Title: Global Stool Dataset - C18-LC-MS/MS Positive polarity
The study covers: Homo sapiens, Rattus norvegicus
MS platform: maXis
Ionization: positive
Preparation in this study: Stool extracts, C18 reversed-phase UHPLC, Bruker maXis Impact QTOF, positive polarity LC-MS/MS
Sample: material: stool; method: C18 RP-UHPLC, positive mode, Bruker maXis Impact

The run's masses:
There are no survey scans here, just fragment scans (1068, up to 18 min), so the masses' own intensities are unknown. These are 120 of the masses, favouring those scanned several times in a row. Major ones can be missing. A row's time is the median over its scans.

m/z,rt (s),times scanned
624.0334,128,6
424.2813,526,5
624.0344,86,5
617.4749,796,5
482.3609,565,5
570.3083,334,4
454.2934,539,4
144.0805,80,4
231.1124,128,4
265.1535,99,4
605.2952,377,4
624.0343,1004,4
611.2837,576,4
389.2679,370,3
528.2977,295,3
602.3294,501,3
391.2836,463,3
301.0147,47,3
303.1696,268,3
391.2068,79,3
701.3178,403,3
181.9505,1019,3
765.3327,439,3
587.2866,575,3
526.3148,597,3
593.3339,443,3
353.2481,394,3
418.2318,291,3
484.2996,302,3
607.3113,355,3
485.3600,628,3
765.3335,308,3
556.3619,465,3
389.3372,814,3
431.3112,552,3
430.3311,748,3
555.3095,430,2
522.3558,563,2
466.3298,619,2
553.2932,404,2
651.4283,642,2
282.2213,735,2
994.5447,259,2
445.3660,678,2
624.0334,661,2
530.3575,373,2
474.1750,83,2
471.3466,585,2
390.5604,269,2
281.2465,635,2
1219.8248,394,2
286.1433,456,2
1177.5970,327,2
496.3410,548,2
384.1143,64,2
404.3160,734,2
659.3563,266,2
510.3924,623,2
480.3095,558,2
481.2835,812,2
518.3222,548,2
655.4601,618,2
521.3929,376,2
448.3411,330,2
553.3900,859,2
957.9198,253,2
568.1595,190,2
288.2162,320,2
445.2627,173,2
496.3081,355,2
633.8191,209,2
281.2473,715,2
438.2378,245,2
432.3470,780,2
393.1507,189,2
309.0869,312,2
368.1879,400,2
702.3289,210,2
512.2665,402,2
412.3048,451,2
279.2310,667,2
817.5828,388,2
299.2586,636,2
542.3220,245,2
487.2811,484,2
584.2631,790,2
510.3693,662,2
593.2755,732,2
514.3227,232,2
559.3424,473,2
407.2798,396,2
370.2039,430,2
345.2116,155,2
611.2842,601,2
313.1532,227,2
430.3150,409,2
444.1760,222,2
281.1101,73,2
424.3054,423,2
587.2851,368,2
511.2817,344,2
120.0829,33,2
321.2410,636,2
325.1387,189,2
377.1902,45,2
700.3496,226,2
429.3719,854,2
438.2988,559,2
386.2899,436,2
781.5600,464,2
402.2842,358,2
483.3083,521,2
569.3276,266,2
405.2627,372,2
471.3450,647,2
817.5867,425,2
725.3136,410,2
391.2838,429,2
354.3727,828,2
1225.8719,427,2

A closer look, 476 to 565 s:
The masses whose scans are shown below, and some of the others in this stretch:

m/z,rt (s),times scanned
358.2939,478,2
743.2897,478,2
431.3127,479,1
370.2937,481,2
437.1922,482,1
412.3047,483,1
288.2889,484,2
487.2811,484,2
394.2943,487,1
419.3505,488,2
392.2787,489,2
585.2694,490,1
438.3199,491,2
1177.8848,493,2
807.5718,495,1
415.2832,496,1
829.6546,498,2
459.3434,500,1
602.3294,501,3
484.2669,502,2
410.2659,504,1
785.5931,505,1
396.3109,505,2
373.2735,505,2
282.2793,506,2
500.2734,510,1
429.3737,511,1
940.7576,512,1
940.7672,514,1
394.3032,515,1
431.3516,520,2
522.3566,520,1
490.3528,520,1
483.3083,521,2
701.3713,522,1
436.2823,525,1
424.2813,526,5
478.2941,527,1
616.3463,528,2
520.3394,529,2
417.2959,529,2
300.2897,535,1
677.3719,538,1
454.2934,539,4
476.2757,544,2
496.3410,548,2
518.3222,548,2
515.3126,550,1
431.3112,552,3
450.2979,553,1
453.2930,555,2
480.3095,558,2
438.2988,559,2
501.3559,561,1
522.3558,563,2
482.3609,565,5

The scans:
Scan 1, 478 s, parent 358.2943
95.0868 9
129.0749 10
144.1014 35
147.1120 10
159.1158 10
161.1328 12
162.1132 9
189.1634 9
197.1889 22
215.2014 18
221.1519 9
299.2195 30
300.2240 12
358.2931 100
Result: Ion formula C20H40NO4+; adduct and structure open.

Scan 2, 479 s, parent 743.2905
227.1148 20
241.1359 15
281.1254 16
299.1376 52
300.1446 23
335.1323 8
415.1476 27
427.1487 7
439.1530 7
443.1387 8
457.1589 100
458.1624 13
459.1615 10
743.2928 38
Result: Ion formula probably C39H43N4O11+.
Annotated peaks:
- 299.1376: C17H19N2O3+
- 300.1446: C14H22NO6+
- 427.1487: C22H23N2O7+
- 439.1530: C28H23O5+
- 457.1589: C23H25N2O8+
- 743.2928: C39H43N4O11+ precursor

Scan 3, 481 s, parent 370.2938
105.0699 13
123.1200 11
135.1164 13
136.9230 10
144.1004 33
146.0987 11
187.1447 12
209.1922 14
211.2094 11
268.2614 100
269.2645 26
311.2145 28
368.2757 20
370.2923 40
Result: Ion formula probably C21H40NO4+.
Annotated peaks:
- 105.0699: C8H9+
- 135.1164: C10H15+
- 144.1004: C7H14NO2+
- 268.2614: C17H34NO+ loss of C4H6O3
- 370.2923: C21H40NO4+ precursor

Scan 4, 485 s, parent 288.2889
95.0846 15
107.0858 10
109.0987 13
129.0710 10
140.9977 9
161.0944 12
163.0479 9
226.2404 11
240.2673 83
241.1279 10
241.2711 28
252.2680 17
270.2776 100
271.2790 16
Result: Ion formula C17H38NO2+; adduct and structure open.
Annotated peaks:
- 95.0846: C7H11+
- 107.0858: C8H11+
- 240.2673: C16H34N+ loss of CH4O2
- 252.2680: C17H34N+ loss of 2 H2O
- 270.2776: C17H36NO+ loss of H2O

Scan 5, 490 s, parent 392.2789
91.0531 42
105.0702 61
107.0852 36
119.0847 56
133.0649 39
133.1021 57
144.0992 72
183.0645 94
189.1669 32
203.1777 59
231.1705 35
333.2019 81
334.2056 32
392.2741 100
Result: Small ions: 119.0847 C9H11+, 107.0852 C8H11+, 105.0702 C8H9+. Formula: undetermined. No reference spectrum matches.

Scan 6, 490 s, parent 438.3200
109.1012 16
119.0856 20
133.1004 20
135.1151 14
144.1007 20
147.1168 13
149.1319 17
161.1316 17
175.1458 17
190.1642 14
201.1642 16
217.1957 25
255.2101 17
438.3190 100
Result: Ion formula probably C25H44NO5+.
Annotated peaks:
- 109.1012: C8H13+
- 119.0856: C9H11+
- 133.1004: C10H13+
- 144.1007: C7H14NO2+
- 147.1168: C11H15+
- 149.1319: C11H17+
- 161.1316: C12H17+
- 201.1642: C15H21+
- 217.1957: C16H25+
- 438.3190: C25H44NO5+ precursor

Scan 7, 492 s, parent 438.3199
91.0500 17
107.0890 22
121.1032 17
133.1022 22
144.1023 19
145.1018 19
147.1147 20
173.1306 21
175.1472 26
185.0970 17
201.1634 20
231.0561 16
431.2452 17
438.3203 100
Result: Ion formula probably C25H44NO5+.

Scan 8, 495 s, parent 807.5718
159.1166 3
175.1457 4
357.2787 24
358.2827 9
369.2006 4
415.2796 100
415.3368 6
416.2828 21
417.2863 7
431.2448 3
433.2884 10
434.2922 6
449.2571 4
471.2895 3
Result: Ion formula C48H80NaO8+; adduct and structure open. Likely class: Steroids and steroid derivatives.
Annotated peaks:
- 357.2787: C24H37O2+
- 415.2796: C24H40NaO4+
- 415.3368: C31H43+

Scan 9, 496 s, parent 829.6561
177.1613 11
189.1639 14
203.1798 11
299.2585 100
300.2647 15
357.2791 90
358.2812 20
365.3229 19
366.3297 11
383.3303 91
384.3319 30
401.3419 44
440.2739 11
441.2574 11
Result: Formula: undetermined. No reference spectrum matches.

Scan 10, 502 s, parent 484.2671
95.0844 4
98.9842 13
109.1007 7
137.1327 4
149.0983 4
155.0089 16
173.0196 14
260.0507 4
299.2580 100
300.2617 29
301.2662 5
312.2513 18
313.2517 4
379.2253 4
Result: Likely the lipid LPS 15:0 (C21H42NO9P, [M+H]+).
Annotated peaks:
- 98.9842: H4O4P+
- 109.1007: C8H13+
- 155.0089: C3H8O5P+
- 173.0196: C3H10O6P+
- 299.2580: C18H35O3+ loss of C3H8NO6P
- 312.2513: C18H34NO3+ loss of C3H9O6P

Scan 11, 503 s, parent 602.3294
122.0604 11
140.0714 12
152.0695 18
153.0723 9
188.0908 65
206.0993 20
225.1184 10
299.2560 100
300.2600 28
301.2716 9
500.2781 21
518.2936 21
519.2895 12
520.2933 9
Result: Small ions: 140.0714 C7H10NO2+, 122.0604 C7H8NO+. Formula: undetermined. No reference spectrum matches.

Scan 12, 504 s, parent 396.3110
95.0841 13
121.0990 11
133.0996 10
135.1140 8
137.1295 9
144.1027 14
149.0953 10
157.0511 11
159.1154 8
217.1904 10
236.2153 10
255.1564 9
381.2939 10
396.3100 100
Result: Ion formula probably C23H42NO4+.

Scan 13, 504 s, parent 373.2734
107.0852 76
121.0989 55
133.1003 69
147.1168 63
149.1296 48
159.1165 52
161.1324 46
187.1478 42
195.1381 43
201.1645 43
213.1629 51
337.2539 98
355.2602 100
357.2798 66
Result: Ion formula C24H37O3+; adduct and structure open. Likely class: Steroids and steroid derivatives.
Annotated peaks:
- 107.0852: C8H11+
- 133.1003: C10H13+
- 147.1168: C11H15+
- 159.1165: C12H15+
- 161.1324: C12H17+
- 187.1478: C14H19+ loss of C10H18O3
- 195.1381: C12H19O2+ loss of C12H18O
- 201.1645: C15H21+ loss of C9H16O3
- 213.1629: C16H21+ loss of C8H16O3
- 337.2539: C24H33O+ loss of 2 H2O
- 355.2602: C24H35O2+ loss of H2O

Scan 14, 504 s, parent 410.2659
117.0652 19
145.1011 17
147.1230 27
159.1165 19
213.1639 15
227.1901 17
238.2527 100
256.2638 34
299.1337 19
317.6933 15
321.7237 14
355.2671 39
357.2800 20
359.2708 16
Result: Small ions: 159.1165 C12H15+, 147.1230 C5H15N4O+, 145.1011 C11H13+, 117.0652 C4H9N2O2+. Formula: undetermined. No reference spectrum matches.

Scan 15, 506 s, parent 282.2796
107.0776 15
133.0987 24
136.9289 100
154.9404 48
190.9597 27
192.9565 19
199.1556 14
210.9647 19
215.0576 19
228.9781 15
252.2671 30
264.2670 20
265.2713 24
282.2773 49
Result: Ion formula probably C18H36NO+. A better scan would help confirm this. Much of the strong signal is not assigned to this ion.

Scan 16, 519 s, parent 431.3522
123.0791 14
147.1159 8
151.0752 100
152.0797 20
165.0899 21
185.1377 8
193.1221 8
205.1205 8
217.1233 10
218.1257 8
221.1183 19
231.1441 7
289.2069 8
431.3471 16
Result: Ion formula probably C28H47O3+.
Annotated peaks:
- 123.0791: C8H11O+
- 147.1159: C11H15+
- 151.0752: C9H11O2+
- 165.0899: C10H13O2+
- 193.1221: C12H17O2+
- 205.1205: C13H17O2+
- 217.1233: C14H17O2+
- 221.1183: C13H17O3+
- 431.3471: C28H47O3+ precursor

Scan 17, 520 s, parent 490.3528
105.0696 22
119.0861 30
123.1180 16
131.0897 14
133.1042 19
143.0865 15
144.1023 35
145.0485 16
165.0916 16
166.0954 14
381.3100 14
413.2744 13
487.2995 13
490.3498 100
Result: Ion formula probably C29H48NO5+.

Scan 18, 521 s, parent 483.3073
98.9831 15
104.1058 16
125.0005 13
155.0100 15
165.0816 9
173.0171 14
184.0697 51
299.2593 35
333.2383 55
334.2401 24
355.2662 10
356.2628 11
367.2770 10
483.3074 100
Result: Small ions: 104.1058 C5H14NO+. Commonly read as 104.1058 (choline), though other structures fit. Formula: undetermined. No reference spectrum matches.

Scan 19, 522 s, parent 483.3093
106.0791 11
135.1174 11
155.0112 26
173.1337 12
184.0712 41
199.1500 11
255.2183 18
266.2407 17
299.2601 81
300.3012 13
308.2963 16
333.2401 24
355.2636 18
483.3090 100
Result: Small ions: 135.1174 C10H15+. Formula: undetermined. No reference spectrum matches.

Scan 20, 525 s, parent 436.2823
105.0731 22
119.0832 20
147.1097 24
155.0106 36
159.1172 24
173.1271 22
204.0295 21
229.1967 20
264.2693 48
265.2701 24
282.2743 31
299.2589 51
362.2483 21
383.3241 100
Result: Ion formula probably C21H43NO6P+. A better scan would help confirm this.

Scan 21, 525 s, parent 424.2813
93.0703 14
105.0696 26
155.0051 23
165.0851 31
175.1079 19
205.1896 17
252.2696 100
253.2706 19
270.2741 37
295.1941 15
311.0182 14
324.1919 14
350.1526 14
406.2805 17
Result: Ion formula C20H43NO6P+; adduct and structure open. A better scan would help confirm this.

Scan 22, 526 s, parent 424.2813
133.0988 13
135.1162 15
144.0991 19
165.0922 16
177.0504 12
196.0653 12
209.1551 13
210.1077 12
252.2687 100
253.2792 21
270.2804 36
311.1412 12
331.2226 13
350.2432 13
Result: Ion formula C20H43NO6P+; adduct and structure open. A better scan would help confirm this.

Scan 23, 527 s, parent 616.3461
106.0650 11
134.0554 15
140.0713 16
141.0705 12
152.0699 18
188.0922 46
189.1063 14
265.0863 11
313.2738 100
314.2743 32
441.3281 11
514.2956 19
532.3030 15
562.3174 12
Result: Ion formula probably C27H55NO12P+.
Structure candidates for C27H54NO12P [M+H]+, most likely first:
- 0.20 CCCCCCCCCCCCCCCC(=O)OCC(O)COP(=O)(O)OCCNCC1(O)OCC(O)C(O)C1O
- 0.12 CCCCCCCCCCCCCCCC(=O)OC(CO)COP(=O)(O)OCCNCC1(O)OCC(O)C(O)C1O
- 0.68 something else
Annotated peaks:
- 106.0650: C7H8N+
- 140.0713: C7H10NO2+
- 141.0705: C11H9+
- 152.0699: C8H10NO2+
- 188.0922: C8H14NO4+
- 265.0863: C17H13O3+
- 313.2738: C19H37O3+
- 532.3030: C26H47NO8P+

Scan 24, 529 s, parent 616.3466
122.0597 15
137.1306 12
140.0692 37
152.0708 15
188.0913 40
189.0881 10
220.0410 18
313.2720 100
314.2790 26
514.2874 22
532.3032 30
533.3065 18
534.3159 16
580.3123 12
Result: Likely formula C27H54NO12P ([M+H]+, ion C27H55NO12P+). A better scan would help confirm this.
Structure candidates for C27H54NO12P [M+H]+, most likely first:
- 0.28 CCCCCCCCCCCCCCCC(=O)OCC(O)COP(=O)(O)OCCNCC1(O)OCC(O)C(O)C1O
- 0.09 CCCCCCCCCCCCCCCC(=O)OC(CO)COP(=O)(O)OCCNCC1(O)OCC(O)C(O)C1O
- 0.63 something else
Annotated peaks:
- 122.0597: C7H8NO+
- 140.0692: C7H10NO2+
- 152.0708: C8H10NO2+
- 188.0913: C8H14NO4+
- 313.2720: C19H37O3+
- 532.3032: C26H47NO8P+
- 533.3065: C23H50O11P+ loss of C4H5NO
- 534.3159: C26H49NO8P+

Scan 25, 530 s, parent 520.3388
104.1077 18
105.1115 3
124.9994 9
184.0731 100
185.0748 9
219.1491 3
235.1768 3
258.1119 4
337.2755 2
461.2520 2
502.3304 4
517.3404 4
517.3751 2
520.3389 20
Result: Lipid: LPC 18:2 (C26H50NO7P, [M+H]+).
Annotated peaks:
- 104.1077: C5H14NO+
- 124.9994: C2H6O4P+
- 184.0731: C5H15NO4P+
- 502.3304: C26H49NO6P+ loss of H2O
- 520.3389: C26H51NO7P+ precursor

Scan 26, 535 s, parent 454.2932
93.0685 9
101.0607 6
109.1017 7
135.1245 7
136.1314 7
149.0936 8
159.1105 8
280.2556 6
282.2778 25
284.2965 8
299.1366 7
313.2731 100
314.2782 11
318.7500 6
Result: Ion formula probably C21H45NO7P+. Likely class: Glycerophospholipids.
Annotated peaks:
- 109.1017: C8H13+
- 282.2778: C18H36NO+ loss of C3H9O6P
- 313.2731: C19H37O3+ loss of C2H8NO4P

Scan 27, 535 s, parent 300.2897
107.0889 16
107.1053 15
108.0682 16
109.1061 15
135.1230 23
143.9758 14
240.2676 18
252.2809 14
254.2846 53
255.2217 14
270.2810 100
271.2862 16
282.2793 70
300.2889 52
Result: Ion formula C18H38NO2+; adduct and structure open.

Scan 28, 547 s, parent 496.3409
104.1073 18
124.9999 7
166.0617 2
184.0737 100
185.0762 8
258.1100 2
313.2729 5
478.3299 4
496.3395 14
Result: [M+H]+ of LPC 16:0, C24H50NO7P (rule-based lipid annotation).
Annotated peaks:
- 104.1073: C5H14NO+
- 124.9999: C2H6O4P+
- 184.0737: C5H15NO4P+
- 313.2729: C19H37O3+ loss of C5H14NO4P
- 496.3395: C24H51NO7P+ precursor

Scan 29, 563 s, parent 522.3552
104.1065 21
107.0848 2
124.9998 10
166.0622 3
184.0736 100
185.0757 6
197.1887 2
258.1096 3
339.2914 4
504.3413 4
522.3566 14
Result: lysophosphatidylcholine; LPC 18:1; C26H52NO7P; [M+H]+.
Annotated peaks:
- 104.1065: C5H14NO+
- 124.9998: C2H6O4P+
- 184.0736: C5H15NO4P+
- 522.3566: C26H53NO7P+ precursor

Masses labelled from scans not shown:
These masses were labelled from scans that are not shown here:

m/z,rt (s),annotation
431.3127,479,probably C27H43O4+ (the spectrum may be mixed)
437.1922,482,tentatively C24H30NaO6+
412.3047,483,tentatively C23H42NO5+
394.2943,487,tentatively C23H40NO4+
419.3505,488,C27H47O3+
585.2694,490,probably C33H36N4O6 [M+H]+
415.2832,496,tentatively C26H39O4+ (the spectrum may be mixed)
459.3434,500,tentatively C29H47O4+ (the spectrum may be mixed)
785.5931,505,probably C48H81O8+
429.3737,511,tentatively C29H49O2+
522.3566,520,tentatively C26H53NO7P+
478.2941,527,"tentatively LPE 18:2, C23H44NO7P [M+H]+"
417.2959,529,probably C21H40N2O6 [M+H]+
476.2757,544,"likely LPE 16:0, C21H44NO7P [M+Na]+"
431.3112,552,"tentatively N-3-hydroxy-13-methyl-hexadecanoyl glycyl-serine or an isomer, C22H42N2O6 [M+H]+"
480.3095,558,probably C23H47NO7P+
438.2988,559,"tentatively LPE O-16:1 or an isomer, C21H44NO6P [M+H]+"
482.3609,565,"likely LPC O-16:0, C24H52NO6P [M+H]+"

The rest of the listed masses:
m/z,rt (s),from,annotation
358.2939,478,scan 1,probably C20H40NO4+
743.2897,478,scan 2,tentatively C39H43N4O11+
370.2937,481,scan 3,tentatively C21H40NO4+
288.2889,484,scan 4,C17H38NO2+
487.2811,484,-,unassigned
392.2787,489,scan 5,unassigned
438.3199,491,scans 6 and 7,tentatively C25H44NO5+
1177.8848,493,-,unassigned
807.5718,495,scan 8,C48H80NaO8+
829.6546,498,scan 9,unassigned
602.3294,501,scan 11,unassigned
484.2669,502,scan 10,"likely LPS 15:0, C21H42NO9P [M+H]+"
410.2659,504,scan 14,unassigned
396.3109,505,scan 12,tentatively C23H42NO4+
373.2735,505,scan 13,C24H37O3+
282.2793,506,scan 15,tentatively C18H36NO+ (the spectrum may be mixed)
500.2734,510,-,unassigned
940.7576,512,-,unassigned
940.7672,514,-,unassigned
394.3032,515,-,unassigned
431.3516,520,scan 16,tentatively C28H47O3+
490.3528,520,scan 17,tentatively C29H48NO5+
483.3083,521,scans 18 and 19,unassigned
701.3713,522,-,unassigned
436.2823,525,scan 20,tentatively C21H43NO6P+
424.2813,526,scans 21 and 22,probably C20H43NO6P+
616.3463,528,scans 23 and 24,probably C27H54NO12P [M+H]+
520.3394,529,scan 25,"LPC 18:2, C26H50NO7P [M+H]+"
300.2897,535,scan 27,probably C18H38NO2+
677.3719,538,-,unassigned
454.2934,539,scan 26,tentatively C21H45NO7P+
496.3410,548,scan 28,"LPC 16:0, C24H50NO7P [M+H]+"
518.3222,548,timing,probably [M+Na]+ of the molecule that gives 496.3410 (LPC 16:0)
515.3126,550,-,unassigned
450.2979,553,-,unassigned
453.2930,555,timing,probably [M+Na]+ of the molecule that gives 431.3112 (C22H42N2O6)
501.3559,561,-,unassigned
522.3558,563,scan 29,"LPC 18:1, C26H52NO7P [M+H]+"

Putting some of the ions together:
- At 548 s, 2 masses probably come from one molecule, LPC 16:0 (C24H50NO7P): 496.3410 [M+H]+ and 518.3222 [M+Na]+.
- At 552 s, 2 masses probably come from one molecule, tentatively N-3-hydroxy-13-methyl-hexadecanoyl glycyl-serine or an isomer (C22H42N2O6): 431.3112 [M+H]+ and 453.2930 [M+Na]+.